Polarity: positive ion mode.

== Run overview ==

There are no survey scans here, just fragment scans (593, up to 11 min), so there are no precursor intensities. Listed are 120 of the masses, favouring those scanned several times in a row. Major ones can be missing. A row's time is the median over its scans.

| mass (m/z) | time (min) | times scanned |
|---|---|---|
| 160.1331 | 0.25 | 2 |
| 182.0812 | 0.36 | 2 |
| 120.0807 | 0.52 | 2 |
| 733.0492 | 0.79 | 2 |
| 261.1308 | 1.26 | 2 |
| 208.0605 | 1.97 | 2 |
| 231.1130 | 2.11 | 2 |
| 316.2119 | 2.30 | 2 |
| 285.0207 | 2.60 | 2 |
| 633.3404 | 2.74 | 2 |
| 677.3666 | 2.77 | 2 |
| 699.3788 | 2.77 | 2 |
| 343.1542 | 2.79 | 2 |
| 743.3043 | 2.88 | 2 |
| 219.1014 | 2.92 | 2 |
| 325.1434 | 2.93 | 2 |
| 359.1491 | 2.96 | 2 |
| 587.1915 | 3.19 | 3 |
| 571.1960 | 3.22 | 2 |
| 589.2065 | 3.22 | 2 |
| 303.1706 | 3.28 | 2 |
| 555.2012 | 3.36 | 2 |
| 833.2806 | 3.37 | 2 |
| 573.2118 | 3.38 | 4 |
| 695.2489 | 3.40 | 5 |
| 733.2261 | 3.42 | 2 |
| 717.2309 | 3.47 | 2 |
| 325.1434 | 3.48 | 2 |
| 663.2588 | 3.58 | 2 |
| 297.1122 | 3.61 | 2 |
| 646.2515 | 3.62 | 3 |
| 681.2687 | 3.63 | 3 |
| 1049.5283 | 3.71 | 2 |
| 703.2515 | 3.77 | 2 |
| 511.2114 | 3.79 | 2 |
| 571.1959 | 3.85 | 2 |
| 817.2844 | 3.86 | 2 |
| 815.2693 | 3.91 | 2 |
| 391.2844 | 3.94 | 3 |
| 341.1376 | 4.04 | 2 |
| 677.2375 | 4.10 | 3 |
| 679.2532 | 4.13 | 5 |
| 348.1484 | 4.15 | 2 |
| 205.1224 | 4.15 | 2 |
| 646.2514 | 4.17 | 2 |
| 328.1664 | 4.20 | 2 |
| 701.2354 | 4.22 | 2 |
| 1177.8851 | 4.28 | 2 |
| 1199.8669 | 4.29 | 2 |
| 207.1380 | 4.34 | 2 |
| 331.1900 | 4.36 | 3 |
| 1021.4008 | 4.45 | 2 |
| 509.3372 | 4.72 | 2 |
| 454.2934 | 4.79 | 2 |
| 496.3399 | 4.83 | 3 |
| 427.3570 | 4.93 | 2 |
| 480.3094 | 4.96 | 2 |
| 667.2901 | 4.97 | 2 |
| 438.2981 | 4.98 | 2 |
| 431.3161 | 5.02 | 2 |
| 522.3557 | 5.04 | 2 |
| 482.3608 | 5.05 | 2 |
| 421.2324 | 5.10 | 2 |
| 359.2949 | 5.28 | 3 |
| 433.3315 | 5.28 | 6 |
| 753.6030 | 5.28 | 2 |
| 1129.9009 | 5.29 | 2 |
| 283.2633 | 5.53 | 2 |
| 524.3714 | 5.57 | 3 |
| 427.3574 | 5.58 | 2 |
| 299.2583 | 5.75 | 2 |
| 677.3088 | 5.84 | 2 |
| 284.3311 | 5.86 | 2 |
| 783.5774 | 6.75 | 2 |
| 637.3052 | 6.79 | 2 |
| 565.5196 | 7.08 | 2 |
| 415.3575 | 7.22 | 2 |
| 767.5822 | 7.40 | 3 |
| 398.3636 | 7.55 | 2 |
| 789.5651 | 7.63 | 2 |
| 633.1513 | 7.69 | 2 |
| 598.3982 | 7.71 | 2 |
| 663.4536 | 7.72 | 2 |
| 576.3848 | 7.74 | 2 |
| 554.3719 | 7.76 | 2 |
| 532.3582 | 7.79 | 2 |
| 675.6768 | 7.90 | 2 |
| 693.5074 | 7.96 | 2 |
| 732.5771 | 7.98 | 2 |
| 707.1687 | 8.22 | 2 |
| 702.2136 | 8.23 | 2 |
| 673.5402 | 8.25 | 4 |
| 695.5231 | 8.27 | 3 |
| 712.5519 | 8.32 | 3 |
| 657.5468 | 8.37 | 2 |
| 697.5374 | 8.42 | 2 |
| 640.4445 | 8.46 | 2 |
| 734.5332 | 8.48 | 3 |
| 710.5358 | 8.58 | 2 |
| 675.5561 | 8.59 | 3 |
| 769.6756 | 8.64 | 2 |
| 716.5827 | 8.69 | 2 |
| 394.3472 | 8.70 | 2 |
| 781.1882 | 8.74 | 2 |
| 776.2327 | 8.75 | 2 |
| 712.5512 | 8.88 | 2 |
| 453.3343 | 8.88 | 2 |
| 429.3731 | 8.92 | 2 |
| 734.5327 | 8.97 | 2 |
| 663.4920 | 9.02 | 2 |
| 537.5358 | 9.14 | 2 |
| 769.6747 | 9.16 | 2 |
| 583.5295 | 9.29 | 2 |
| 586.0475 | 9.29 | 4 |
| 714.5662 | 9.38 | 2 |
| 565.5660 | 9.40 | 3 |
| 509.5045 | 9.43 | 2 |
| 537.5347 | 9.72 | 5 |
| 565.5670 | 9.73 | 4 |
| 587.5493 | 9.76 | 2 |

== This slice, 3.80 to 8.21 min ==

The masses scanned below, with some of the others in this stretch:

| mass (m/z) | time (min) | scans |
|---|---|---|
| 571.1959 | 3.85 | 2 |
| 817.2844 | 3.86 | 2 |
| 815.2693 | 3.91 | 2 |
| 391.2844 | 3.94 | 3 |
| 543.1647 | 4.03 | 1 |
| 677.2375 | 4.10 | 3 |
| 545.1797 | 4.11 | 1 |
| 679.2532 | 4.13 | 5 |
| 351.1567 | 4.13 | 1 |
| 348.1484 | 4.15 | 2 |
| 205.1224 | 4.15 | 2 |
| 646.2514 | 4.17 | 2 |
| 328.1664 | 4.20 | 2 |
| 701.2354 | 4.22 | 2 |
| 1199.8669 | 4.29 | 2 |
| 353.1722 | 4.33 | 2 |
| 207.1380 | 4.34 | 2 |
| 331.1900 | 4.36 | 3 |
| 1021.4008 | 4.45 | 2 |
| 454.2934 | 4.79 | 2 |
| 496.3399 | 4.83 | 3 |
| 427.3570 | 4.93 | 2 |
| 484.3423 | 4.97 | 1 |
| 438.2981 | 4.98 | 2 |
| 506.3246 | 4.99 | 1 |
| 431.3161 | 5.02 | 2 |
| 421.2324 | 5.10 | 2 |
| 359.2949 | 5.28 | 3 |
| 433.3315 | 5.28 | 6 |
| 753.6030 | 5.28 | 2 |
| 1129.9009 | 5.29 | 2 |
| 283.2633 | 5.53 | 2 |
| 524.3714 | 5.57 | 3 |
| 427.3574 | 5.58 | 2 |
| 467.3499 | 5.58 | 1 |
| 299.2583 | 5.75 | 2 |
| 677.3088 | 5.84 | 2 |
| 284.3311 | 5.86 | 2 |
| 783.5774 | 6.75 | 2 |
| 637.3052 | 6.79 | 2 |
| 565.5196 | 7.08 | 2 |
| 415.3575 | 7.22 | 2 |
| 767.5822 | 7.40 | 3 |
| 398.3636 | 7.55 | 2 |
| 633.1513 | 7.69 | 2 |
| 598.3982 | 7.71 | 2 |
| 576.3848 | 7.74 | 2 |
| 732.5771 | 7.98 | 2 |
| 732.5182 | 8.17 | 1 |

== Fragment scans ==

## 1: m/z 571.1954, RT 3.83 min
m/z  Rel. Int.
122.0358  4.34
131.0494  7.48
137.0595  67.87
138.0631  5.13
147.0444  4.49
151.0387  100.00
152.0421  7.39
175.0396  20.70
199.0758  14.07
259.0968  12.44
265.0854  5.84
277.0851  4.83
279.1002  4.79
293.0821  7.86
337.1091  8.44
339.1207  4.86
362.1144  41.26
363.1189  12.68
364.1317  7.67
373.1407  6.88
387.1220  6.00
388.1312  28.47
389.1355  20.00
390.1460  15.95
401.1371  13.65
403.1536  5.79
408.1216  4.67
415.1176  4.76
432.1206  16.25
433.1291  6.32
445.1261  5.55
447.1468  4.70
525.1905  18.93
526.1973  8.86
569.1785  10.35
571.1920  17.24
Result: Losses from the precursor: CH2O2 to 525.1905. Small ions: 137.0595 C8H9O2+. No formula scored well. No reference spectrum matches.

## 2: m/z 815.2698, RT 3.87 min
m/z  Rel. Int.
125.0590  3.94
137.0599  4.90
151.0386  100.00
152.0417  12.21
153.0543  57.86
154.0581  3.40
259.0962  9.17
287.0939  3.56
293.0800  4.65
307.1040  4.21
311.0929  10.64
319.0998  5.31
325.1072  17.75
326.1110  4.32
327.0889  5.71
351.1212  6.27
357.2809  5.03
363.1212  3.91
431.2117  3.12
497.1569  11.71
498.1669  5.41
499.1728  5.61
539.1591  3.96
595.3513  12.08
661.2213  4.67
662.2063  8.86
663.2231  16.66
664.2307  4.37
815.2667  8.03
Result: Small ions: 153.0543 C8H9O3+, 151.0386 C8H7O3+. No formula scored well. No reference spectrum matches.

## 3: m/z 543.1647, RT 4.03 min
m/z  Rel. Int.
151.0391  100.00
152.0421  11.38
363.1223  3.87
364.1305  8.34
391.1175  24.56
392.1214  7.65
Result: Best ion formula, uncertain: C31H27O9+.
Peaks: 151.0391 C8H7O3+; 391.1175 C23H19O6+

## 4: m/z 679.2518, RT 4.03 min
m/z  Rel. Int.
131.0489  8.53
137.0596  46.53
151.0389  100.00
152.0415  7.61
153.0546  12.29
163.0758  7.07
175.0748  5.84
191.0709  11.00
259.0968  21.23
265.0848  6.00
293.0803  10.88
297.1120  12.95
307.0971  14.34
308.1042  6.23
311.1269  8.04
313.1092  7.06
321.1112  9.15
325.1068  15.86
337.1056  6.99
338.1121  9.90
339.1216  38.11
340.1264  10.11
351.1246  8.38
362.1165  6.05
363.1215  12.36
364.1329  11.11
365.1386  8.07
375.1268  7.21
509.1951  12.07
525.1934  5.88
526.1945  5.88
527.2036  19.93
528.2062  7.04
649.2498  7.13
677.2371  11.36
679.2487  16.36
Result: Small ions: 153.0546 C8H9O3+, 137.0596 C8H9O2+. No formula scored well. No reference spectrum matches.

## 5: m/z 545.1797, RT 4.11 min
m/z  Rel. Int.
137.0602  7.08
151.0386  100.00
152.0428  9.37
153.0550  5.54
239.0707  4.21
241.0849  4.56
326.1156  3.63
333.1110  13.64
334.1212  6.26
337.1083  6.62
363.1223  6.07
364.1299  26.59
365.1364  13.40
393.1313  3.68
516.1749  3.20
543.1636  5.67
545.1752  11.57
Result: Small ions: 153.0550 C8H9O3+. Candidate ion formulas, none certain: C30H26N4NaO5+ 0.10. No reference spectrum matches.

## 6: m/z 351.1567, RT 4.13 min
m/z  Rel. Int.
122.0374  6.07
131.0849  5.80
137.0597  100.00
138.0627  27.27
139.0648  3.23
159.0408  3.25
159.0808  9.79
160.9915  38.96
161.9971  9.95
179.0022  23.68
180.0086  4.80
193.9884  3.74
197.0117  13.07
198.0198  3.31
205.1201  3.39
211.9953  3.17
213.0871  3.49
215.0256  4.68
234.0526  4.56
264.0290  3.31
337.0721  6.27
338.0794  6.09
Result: Likely formula C20H24O4 ([M+Na]+, ion C20H24NaO4+). Much of the strong signal is not assigned to this ion.

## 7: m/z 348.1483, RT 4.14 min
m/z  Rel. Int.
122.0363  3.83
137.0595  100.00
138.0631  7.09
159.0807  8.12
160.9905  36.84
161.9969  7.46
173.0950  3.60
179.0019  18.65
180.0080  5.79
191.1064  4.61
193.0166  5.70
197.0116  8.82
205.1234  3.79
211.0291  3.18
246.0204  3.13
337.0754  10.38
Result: Reads as calcium adduct ion (CaC17H26NO4+).

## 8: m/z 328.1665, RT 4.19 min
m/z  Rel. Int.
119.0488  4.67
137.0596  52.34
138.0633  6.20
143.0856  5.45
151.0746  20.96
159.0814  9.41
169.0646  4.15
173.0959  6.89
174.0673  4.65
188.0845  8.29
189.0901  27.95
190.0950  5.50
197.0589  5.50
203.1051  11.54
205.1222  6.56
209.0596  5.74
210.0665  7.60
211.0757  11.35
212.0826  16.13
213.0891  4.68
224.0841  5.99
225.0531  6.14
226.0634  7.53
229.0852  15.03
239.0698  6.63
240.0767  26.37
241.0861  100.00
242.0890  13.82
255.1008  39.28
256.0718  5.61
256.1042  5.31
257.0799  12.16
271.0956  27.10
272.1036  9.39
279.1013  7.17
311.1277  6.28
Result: Reads as calcium adduct ion (CaC14H28N2O4+).

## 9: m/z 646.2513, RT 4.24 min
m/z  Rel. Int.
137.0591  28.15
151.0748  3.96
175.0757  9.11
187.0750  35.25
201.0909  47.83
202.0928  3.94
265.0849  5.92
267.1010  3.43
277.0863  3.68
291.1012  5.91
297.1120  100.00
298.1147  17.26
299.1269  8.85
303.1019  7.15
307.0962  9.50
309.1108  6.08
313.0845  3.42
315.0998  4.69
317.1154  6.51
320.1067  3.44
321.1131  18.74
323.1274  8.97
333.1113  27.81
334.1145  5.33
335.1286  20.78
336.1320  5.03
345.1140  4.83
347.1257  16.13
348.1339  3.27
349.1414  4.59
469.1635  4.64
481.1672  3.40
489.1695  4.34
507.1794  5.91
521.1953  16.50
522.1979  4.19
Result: No formula scored well. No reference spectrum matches.

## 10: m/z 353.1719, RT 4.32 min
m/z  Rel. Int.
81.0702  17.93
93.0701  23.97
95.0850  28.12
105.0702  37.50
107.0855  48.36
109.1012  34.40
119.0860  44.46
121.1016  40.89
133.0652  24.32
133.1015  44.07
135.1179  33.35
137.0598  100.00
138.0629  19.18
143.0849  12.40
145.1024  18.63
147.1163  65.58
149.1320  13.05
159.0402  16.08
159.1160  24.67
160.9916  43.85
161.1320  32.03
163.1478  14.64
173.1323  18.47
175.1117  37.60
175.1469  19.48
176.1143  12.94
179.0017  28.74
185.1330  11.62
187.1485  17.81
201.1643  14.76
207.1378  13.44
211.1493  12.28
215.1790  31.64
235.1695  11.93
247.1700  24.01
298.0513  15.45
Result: Likely formula C20H26O4 ([M+Na]+, ion C20H26NaO4+).
Candidates for C20H26O4 [M+Na]+, with the chance of each: dihydroguaiaretic acid, COc1cc(CC(C)C(C)Cc2ccc(O)c(OC)c2)ccc1O (47%); other (53%)
Peaks: 81.0702 C6H9+; 93.0701 C7H9+; 95.0850 C7H11+; 105.0702 C8H9+; 107.0855 C8H11+; 109.1012 C8H13+; 119.0860 C9H11+; 121.1016 C9H13+; 133.0652 C9H9O+; 133.1015 C10H13+; 137.0598 C8H9O2+; 143.0849 C11H11+; 147.1163 C11H15+; 149.1320 C11H17+; 159.1160 C12H15+; 161.1320 C12H17+; 163.1478 C12H19+; 173.1323 C13H17+; 175.1117 C12H15O+; 185.1330 C14H17+; 187.1485 C14H19+; 201.1643 C15H21+; 207.1378 C13H19O2+; 215.1790 C16H23+; 235.1695 C15H23O2+; 247.1700 C16H23O2+

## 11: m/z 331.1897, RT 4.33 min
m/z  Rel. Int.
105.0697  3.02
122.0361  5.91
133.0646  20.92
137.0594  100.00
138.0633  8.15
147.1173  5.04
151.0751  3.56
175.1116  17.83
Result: Appears at about the same time as scan 10, and the two masses fit one molecule, C20H26O4, as [M+Na]+ there and [M+H]+ here. Likely dihydroguaiaretic acid, COc1cc(CC(C)C(C)Cc2ccc(O)c(OC)c2)ccc1O (C20H26O4, [M+H]+). Likely class: Dibenzylbutane lignans.
Candidates for C20H26O4 [M+H]+, with the chance of each: dihydroguaiaretic acid, COc1cc(CC(C)C(C)Cc2ccc(O)c(OC)c2)ccc1O (73%); other (27%)
Peaks: 133.0646 C9H9O+; 137.0594 C8H9O2+ (piece *Cc1ccc(O)c(OC)c1); 147.1173 C11H15+; 175.1116 C12H15O+

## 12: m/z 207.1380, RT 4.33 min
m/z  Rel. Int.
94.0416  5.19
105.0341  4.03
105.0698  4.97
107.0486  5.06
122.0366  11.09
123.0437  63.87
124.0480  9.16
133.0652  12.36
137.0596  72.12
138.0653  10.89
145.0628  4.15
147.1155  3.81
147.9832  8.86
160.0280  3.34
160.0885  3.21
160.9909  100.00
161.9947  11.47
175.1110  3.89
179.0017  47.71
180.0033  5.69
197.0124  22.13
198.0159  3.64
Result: Best ion formula, uncertain: C13H19O2+. This spectrum alone may not be enough to confirm it. Much of the strong signal is not assigned to this ion.

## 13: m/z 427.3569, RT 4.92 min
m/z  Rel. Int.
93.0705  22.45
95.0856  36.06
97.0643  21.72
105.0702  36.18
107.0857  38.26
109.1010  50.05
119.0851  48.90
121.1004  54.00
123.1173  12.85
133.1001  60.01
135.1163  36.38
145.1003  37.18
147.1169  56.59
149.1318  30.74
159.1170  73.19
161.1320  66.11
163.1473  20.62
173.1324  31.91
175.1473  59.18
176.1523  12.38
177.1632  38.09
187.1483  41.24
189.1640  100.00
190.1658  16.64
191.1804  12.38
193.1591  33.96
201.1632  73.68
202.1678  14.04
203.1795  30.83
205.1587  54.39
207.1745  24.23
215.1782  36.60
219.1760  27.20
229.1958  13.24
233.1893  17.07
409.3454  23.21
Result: The ion is C29H47O2+.
Peaks: 93.0705 C7H9+; 95.0856 C7H11+; 97.0643 C6H9O+; 105.0702 C8H9+; 107.0857 C8H11+; 109.1010 C8H13+; 119.0851 C9H11+; 121.1004 C9H13+; 123.1173 C9H15+; 133.1001 C10H13+; 135.1163 C10H15+; 145.1003 C11H13+; 147.1169 C11H15+; 149.1318 C11H17+; 159.1170 C12H15+; 161.1320 C12H17+; 163.1473 C12H19+; 173.1324 C13H17+; 175.1473 C13H19+; 177.1632 C13H21+; 187.1483 C14H19+; 189.1640 C14H21+; 193.1591 C13H21O+; 201.1632 C15H21+; 203.1795 C15H23+; 205.1587 C14H21O+; 207.1745 C14H23O+; 229.1958 C17H25+; 233.1893 C16H25O+; 409.3454 C29H45O+ loss of H2O

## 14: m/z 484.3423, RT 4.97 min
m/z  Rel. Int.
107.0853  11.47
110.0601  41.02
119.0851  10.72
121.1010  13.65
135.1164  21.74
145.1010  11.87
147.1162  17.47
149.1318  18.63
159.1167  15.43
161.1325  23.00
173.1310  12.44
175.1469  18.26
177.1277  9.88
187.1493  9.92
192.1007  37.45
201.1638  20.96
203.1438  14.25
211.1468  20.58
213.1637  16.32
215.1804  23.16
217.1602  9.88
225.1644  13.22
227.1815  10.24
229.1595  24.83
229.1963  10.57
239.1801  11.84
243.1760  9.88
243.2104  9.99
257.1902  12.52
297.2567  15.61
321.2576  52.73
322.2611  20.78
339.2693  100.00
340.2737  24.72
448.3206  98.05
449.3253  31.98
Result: Likely formula C30H45NO4 ([M+H]+, ion C30H46NO4+). Likely class: Steroids and steroid derivatives.
Candidates for C30H45NO4 [M+H]+, with the chance of each: CC(CCC(=O)Nc1ccccc1O)C1CCC2C3CCC4CC(O)CCC4(C)C3CC(O)C12C (in silico) (13%); other (87%)
Peaks: 107.0853 C8H11+; 110.0601 C6H8NO+; 119.0851 C9H11+; 121.1010 C9H13+; 135.1164 C10H15+; 145.1010 C11H13+; 147.1162 C11H15+; 149.1318 C11H17+; 159.1167 C12H15+; 161.1325 C12H17+; 177.1277 C12H17O+; 201.1638 C15H21+; 203.1438 C14H19O+; 213.1637 C16H21+; 225.1644 C17H21+; 239.1801 C18H23+; 243.2104 C18H27+; 257.1902 C18H25O+; 297.2567 C22H33+; 321.2576 C24H33+; 448.3206 C30H42NO2+ loss of 2 H2O

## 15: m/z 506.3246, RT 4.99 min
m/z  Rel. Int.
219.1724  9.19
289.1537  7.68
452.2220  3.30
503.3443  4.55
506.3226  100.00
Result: Appears at about the same time as scan 14, and together they fit one molecule, C30H45NO4, as [M+H]+ there and [M+Na]+ here. That would make the ion C30H45NNaO4+.

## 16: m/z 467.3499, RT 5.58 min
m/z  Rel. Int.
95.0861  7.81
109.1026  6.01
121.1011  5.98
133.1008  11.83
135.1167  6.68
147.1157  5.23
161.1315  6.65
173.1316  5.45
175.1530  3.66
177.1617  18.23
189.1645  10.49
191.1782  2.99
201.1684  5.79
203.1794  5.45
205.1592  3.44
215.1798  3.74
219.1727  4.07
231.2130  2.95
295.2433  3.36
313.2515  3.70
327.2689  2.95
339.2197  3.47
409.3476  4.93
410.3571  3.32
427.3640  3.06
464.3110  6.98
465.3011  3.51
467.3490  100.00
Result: Best ion formula, uncertain: C29H48NaO3+.
Peaks: 95.0861 C7H11+; 121.1011 C9H13+; 133.1008 C10H13+; 135.1167 C10H15+; 161.1315 C12H17+; 173.1316 C13H17+; 189.1645 C14H21+; 203.1794 C15H23+; 205.1592 C14H21O+; 215.1798 C16H23+; 219.1727 C13H24NaO+; 313.2515 C22H33O+; 327.2689 C23H35O+; 467.3490 precursor

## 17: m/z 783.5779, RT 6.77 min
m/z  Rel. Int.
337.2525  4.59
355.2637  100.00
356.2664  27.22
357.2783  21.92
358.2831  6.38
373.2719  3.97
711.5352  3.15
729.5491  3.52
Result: [M+H]+ of C48H78O8; a weak lead is CC(CCC(=O)O)C1CCC2C3C(O)CC4CC(OC(=O)CCC(C)C5CCC6C7C(O)CC8CC(O)CCC8(C)C7CC(O)C56C)CCC4(C)C3CCC12C or something close to it.
Candidates for C48H78O8 [M+H]+, with the chance of each: CC(CCC(=O)O)C1CCC2C3C(O)CC4CC(OC(=O)CCC(C)C5CCC6C7C(O)CC8CC(O)CCC8(C)C7CC(O)C56C)CCC4(C)C3CCC12C (37%); CC(CCC(=O)OC1CCC2(C)C(C1)CC(O)C1C2CC(O)C2(C)C(C(C)CCC(=O)O)CCC12)C1CCC2C3CCC4CC(O)CCC4(C)C3CC(O)C12C (12%); CC(CCC(=O)OC1CCC2(C)C(C1)CC(O)C1C2CC(O)C2(C)C(C(C)CCC(=O)O)CCC12)C1CCC2C3C(O)CC4CC(O)CCC4(C)C3CCC12C (7%); other (44%)
Peaks: 337.2525 C24H33O+; 355.2637 C24H35O2+; 357.2783 C24H37O2+

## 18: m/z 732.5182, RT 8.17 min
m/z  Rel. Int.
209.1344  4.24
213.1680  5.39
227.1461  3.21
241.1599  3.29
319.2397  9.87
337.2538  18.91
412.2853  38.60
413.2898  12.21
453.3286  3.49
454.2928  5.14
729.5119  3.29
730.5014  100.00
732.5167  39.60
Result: Best ion formula, uncertain: C44H71NNaO6+. Another ion of the same compound would help confirm this.

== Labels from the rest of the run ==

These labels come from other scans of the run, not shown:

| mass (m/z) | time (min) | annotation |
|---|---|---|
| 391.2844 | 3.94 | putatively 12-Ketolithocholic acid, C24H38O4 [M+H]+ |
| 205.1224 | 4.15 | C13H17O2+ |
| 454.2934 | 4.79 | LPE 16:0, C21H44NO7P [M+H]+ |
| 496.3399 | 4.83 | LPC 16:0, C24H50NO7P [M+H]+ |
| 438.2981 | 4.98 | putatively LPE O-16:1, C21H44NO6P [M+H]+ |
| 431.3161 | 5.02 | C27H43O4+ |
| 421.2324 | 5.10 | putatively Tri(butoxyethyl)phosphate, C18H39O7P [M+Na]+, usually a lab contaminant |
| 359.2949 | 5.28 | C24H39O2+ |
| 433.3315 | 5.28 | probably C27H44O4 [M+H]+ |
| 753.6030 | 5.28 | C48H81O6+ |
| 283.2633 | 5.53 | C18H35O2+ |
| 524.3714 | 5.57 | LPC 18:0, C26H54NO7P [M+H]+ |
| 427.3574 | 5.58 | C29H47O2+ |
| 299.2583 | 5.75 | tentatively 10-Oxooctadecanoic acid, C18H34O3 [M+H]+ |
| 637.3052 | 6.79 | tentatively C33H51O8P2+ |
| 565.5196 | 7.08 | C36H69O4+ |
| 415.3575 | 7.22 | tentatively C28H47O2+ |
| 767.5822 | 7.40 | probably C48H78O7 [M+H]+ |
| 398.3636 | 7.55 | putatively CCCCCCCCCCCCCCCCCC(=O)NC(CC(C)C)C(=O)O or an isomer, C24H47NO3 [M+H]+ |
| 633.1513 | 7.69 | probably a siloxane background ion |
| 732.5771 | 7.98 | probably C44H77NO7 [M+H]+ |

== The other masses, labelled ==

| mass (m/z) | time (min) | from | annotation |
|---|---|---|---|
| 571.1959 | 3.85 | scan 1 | not assigned |
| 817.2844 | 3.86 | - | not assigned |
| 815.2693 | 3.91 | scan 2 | not assigned |
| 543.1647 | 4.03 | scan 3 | tentatively C31H27O9+ |
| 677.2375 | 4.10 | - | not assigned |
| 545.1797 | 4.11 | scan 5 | not assigned |
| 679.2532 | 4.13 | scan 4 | not assigned |
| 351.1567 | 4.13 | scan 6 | probably C20H24O4 [M+Na]+ (the spectrum may be mixed) |
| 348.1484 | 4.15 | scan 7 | probably a calcium adduct ion |
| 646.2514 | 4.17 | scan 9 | not assigned |
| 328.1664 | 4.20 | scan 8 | probably a calcium adduct ion |
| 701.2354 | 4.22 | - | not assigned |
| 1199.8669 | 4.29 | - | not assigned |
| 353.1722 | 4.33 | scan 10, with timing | probably [M+Na]+ of the molecule that gives 331.1900 (likely dihydroguaiaretic acid) |
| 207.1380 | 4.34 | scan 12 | tentatively C13H19O2+ (the spectrum may be mixed) |
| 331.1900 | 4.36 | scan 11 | likely dihydroguaiaretic acid, C20H26O4 [M+H]+ |
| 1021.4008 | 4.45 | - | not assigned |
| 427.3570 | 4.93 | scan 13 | C29H47O2+ |
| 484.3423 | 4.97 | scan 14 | probably C30H45NO4 [M+H]+ |
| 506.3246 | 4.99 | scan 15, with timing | probably [M+Na]+ of the molecule that gives 484.3423 (C30H45NO4) |
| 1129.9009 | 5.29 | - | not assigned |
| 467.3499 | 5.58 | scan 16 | tentatively C29H48NaO3+ |
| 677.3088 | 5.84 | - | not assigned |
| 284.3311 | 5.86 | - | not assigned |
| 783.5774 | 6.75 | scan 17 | tentatively CC(CCC(=O)O)C1CCC2C3C(O)CC4CC(OC(=O)CCC(C)C5CCC6C7C(O)CC8CC(O)CCC8(C)C7CC(O)C56C)CCC4(C)C3CCC12C or an isomer, C48H78O8 [M+H]+ |
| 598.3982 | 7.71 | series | probably an ethoxylated polymer, in a series with steps of C2H4O |
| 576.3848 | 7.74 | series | probably an ethoxylated polymer, in a series with steps of C2H4O |
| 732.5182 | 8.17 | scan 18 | tentatively C44H71NNaO6+ |

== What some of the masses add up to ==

- At 4.36 min, 2 masses probably come from one molecule, likely dihydroguaiaretic acid (C20H26O4): 331.1900 [M+H]+ and 353.1722 [M+Na]+.
- At 4.97 min, 2 masses probably come from one molecule, C30H45NO4: 484.3423 [M+H]+ and 506.3246 [M+Na]+.